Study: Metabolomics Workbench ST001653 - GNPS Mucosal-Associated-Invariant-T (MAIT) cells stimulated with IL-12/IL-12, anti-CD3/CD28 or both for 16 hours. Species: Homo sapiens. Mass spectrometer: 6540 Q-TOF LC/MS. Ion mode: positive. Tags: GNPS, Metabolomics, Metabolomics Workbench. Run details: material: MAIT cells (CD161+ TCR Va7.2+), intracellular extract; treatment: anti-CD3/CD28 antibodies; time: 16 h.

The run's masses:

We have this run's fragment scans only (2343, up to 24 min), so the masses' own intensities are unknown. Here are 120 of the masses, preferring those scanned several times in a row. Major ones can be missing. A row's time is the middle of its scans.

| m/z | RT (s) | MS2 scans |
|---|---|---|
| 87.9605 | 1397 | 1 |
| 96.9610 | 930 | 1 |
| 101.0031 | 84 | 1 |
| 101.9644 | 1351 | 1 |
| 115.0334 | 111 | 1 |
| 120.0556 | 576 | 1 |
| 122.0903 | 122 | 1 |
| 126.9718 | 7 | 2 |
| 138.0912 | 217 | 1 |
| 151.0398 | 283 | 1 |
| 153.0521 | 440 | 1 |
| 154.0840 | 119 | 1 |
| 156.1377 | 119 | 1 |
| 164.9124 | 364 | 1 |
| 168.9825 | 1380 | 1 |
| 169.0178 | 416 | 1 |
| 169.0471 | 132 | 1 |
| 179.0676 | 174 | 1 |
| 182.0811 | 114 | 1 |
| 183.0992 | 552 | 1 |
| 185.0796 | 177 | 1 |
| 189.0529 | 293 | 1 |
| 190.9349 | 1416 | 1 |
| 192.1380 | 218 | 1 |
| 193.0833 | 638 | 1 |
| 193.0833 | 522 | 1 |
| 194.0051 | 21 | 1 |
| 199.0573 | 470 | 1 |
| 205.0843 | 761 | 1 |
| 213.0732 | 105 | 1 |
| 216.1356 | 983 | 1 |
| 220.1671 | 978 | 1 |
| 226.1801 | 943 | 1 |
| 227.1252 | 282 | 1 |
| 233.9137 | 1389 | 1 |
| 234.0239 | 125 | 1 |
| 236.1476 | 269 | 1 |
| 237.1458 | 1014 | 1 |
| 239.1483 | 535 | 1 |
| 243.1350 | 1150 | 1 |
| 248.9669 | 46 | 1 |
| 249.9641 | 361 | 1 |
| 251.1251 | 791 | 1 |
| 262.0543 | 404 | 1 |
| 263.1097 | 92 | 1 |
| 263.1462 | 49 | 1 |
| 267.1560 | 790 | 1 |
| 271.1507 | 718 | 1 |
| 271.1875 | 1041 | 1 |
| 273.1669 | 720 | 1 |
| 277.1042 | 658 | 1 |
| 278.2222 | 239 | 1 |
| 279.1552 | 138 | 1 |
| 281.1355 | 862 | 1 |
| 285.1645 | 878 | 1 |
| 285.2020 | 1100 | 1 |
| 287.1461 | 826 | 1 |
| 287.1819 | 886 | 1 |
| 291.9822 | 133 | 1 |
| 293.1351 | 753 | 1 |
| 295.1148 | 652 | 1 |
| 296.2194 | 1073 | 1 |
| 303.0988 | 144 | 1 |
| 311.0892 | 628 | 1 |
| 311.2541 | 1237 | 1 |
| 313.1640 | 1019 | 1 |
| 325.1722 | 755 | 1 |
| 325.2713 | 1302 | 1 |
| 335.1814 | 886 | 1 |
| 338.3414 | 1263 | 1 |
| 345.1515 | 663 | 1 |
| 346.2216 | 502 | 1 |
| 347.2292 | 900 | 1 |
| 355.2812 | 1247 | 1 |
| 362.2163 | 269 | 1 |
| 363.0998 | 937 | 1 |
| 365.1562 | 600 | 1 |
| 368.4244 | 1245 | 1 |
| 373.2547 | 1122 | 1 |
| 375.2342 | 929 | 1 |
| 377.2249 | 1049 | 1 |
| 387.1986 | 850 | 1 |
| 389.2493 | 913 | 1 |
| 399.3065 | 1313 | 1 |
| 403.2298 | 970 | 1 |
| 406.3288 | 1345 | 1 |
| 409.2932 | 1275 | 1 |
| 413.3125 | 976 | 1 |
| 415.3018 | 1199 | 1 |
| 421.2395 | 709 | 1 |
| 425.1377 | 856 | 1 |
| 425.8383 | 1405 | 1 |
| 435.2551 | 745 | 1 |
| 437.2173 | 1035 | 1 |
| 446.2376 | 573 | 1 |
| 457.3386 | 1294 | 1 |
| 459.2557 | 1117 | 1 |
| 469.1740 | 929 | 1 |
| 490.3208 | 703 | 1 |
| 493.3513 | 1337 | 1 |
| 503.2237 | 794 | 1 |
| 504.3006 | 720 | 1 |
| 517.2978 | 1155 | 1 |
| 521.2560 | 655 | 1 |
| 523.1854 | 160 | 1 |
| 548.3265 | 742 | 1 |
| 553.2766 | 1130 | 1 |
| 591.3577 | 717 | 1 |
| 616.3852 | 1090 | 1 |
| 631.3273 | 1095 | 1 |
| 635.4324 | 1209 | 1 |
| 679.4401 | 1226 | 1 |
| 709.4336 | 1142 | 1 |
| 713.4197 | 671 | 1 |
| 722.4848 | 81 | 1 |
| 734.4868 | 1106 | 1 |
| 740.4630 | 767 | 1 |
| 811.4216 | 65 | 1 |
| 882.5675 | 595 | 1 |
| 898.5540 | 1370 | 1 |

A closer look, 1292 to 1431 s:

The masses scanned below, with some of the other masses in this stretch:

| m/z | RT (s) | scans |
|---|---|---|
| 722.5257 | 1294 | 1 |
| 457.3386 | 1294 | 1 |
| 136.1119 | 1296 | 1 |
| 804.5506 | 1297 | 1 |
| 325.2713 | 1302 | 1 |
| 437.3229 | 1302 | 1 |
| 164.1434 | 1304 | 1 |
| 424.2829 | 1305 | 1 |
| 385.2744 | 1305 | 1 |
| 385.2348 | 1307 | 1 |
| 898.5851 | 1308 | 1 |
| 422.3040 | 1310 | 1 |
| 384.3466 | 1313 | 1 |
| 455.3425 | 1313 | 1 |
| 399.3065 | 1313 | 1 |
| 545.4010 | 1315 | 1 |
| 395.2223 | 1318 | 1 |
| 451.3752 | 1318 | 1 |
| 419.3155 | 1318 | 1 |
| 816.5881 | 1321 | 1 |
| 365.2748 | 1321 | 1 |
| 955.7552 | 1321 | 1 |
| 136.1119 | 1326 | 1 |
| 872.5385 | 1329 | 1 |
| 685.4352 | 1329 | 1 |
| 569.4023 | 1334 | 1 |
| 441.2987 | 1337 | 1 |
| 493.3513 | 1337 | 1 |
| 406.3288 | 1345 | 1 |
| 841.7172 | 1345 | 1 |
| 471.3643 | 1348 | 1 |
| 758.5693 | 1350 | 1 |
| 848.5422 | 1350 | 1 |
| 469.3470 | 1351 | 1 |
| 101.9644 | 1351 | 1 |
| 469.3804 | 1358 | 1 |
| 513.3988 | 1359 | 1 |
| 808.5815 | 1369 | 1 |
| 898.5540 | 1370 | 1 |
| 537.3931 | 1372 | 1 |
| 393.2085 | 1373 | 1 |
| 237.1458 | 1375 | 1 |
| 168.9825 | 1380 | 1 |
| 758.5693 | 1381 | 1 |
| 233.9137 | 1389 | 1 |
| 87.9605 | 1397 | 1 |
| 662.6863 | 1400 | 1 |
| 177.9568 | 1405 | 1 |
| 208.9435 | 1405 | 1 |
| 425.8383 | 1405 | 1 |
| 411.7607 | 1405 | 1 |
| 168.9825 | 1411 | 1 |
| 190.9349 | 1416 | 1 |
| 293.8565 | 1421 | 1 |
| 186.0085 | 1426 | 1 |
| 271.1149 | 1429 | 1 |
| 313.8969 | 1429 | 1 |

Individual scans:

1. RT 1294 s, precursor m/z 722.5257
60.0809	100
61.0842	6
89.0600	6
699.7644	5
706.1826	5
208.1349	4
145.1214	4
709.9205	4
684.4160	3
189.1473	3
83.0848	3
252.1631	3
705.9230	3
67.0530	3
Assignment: Fragments with one fitting formula: 89.0600 C4H9O2+, 60.0809 C3H10N+. Formula: undetermined. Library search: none.

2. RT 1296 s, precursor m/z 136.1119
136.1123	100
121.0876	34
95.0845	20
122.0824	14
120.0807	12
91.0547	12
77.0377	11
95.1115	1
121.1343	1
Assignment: Composition C9H14N+; not identified further. Confidence 1.00.
Peak formulas, by exact mass:
- 77.0377 C6H5+ (loss of C3H9N)
- 91.0547 C7H7+ (loss of C2H7N)
- 95.0845 C7H11+ (loss of C2H3N)
- 120.0807 C8H10N+ (loss of CH4)
- 121.0876 C8H11N+•
- 136.1123 precursor

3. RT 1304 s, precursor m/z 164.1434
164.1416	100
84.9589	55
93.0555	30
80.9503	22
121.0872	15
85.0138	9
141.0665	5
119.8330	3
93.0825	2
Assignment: Ion formula probably C11H18N+.

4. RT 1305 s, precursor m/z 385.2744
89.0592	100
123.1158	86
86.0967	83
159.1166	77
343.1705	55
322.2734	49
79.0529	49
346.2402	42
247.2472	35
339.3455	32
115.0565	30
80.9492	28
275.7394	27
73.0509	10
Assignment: Fragments with one fitting formula: 159.1166 C12H15+, 123.1158 C9H15+, 89.0592 C4H9O2+, 86.0967 C5H12N+. Commonly read as 89.0592 (polyethylene glycol unit), 86.0967 (leucine or isoleucine immonium), though other structures fit. Formula: undetermined. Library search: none.

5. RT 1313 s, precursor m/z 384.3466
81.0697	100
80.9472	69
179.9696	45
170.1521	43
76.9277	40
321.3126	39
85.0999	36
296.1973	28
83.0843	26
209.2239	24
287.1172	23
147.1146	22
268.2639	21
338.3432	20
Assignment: Composition C23H46NO3+; not identified further. Much of the strong signal is not assigned to this ion.

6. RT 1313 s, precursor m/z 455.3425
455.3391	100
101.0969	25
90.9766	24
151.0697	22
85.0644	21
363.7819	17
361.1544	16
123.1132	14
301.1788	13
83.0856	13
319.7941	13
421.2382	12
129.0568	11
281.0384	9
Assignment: Fragments with one fitting formula: 83.0856 C6H11+. Formula: undetermined. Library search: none.

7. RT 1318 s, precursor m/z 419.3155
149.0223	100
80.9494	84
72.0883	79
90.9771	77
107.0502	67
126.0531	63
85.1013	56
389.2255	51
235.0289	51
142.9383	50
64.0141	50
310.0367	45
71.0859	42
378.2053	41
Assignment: Composition C26H43O4+; not identified further. Much of the strong signal is not assigned to this ion.

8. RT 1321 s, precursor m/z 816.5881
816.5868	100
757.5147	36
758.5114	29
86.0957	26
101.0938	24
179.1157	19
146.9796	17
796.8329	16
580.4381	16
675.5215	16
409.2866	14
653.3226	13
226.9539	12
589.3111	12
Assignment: Ion formula probably C46H84NNaO7P+.

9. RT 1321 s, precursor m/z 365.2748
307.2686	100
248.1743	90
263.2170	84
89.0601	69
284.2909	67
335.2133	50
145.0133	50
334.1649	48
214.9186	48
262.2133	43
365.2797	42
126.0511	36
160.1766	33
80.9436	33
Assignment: Fragments with one fitting formula: 145.0133 C5H5O5+, 89.0601 C4H9O2+. Commonly read as 89.0601 (polyethylene glycol unit), though other structures fit. Formula: undetermined. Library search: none.

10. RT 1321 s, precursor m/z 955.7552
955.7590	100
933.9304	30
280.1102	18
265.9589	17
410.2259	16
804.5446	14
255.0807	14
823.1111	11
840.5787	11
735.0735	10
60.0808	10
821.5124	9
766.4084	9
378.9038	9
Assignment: Ion formula probably C57H104NaO9+.

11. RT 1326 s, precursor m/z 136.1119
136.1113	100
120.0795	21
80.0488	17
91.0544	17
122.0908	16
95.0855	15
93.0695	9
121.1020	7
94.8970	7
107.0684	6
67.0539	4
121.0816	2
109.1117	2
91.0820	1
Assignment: Composition C9H14N+; not identified further. Confidence 0.99.
Peak formulas, by exact mass:
- 67.0539 C5H7+ (loss of C4H7N)
- 80.0488 C5H6N+ (loss of C4H8)
- 91.0544 C7H7+ (loss of C2H7N)
- 93.0695 C7H9+ (loss of C2H5N)
- 95.0855 C7H11+ (loss of C2H3N)
- 120.0795 C8H10N+ (loss of CH4)
- 136.1113 precursor

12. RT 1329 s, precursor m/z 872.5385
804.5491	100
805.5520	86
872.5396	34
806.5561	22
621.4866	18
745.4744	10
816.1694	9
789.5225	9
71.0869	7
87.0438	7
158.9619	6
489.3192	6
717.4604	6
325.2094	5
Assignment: Fragments with one fitting formula: 87.0438 C4H7O2+. Formula: undetermined. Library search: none.

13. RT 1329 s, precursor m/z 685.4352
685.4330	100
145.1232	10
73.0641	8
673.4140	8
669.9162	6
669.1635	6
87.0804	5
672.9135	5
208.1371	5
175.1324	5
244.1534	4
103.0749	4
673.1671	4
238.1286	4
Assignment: Fragments with one fitting formula: 87.0804 C5H11O+. Formula: undetermined. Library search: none.

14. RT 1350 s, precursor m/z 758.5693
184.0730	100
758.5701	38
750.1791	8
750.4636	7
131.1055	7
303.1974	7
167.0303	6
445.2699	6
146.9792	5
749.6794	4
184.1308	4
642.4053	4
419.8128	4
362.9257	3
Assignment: [M+H]+ of PC 34:2, C42H80NO8P. Confidence 1.00.
Peak formulas, by exact mass:
- 131.1055 C7H15O2+
- 184.0730 C5H15NO4P+
- 445.2699 C23H42O6P+
- 758.5701 precursor

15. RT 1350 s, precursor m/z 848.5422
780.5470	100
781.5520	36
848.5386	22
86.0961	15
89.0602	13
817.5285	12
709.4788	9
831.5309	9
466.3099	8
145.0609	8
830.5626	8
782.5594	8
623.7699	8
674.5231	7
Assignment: Ion formula probably C45H80NNaO10P+. Another ion of the same compound would help confirm this. Confidence 0.64.
Peak formulas, by exact mass:
- 86.0961 C5H12N+
- 466.3099 C33H40NO+
- 848.5386 precursor

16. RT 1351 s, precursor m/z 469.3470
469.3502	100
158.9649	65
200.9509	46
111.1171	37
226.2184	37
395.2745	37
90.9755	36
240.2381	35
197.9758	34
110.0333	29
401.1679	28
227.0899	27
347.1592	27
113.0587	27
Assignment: Fragments with one fitting formula: 111.1171 C8H15+. Formula: undetermined. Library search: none.

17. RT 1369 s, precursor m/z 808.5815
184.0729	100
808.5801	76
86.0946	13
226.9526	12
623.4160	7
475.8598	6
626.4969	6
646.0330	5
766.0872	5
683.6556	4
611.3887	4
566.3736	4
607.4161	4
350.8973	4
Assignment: Level 3: PC 38:5 | C46H82NO8P | [M+H]+.
Peak formulas, by exact mass:
- 184.0729 C5H15NO4P+
- 808.5801 precursor

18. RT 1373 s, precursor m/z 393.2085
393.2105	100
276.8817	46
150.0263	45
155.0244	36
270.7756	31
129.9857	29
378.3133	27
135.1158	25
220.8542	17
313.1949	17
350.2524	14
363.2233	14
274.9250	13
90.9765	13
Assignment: Fragments with one fitting formula: 135.1158 C10H15+. Formula: undetermined. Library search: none.

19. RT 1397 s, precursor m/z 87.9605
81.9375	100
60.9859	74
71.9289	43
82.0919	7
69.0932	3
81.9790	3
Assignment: Likely inorganic or metal-containing ion. Confidence 0.65.

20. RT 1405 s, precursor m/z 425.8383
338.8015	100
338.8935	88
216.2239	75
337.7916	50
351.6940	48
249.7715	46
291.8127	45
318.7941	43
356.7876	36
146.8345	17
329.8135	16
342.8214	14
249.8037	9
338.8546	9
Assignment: Likely inorganic or metal-containing ion. Confidence 0.65.

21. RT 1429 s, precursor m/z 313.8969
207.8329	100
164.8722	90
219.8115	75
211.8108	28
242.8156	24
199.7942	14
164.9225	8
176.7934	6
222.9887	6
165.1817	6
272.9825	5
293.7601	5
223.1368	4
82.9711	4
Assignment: Likely inorganic or metal-containing ion. Confidence 0.65.

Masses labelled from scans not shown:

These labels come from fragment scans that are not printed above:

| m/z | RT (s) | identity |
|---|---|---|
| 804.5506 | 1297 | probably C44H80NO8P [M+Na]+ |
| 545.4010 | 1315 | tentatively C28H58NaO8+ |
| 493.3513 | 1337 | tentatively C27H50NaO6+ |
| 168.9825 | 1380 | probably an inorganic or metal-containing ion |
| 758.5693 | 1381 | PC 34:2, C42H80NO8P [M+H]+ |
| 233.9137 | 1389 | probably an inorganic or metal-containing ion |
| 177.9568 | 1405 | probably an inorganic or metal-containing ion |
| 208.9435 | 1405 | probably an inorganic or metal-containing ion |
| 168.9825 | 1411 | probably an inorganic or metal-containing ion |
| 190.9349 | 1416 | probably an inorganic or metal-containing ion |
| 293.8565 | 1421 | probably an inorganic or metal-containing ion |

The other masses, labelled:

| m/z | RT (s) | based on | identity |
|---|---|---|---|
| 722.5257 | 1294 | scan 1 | no label |
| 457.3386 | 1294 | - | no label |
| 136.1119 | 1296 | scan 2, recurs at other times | C9H14N+ (perhaps background, or a peak's tail) |
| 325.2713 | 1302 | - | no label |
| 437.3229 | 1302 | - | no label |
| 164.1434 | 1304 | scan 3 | tentatively C11H18N+ |
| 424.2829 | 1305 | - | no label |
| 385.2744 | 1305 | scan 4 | no label |
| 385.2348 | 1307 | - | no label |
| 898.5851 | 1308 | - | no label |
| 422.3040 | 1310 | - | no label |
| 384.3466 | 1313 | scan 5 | probably C23H46NO3+ (the spectrum may be mixed) |
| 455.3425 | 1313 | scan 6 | no label |
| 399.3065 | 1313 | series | likely an ethoxylated polymer, in a series with steps of C2H4O |
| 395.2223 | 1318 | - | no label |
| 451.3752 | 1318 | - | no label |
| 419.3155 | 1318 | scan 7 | probably C26H43O4+ (the spectrum may be mixed) |
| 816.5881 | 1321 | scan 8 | tentatively C46H84NNaO7P+ |
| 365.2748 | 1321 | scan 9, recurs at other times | no label (perhaps background, or a peak's tail) |
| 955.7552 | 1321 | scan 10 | tentatively C57H104NaO9+ |
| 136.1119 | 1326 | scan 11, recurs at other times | C9H14N+ (perhaps background, or a peak's tail) |
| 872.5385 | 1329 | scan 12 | no label |
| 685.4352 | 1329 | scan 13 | no label |
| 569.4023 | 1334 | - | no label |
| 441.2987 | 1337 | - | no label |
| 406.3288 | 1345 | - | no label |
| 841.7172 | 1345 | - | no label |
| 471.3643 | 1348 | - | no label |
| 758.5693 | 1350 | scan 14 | PC 34:2, C42H80NO8P [M+H]+ |
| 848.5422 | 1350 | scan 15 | tentatively C45H80NNaO10P+ |
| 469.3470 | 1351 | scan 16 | no label |
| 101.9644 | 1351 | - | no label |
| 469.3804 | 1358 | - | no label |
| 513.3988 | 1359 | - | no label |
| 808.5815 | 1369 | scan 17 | PC 38:5, C46H82NO8P [M+H]+ |
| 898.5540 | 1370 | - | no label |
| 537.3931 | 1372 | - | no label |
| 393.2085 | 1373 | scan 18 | no label |
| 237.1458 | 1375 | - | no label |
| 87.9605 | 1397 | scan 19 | probably an inorganic or metal-containing ion |
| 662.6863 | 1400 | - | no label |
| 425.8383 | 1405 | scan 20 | probably an inorganic or metal-containing ion |
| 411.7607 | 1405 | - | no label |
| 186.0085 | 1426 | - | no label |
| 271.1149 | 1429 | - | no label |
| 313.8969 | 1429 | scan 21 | probably an inorganic or metal-containing ion |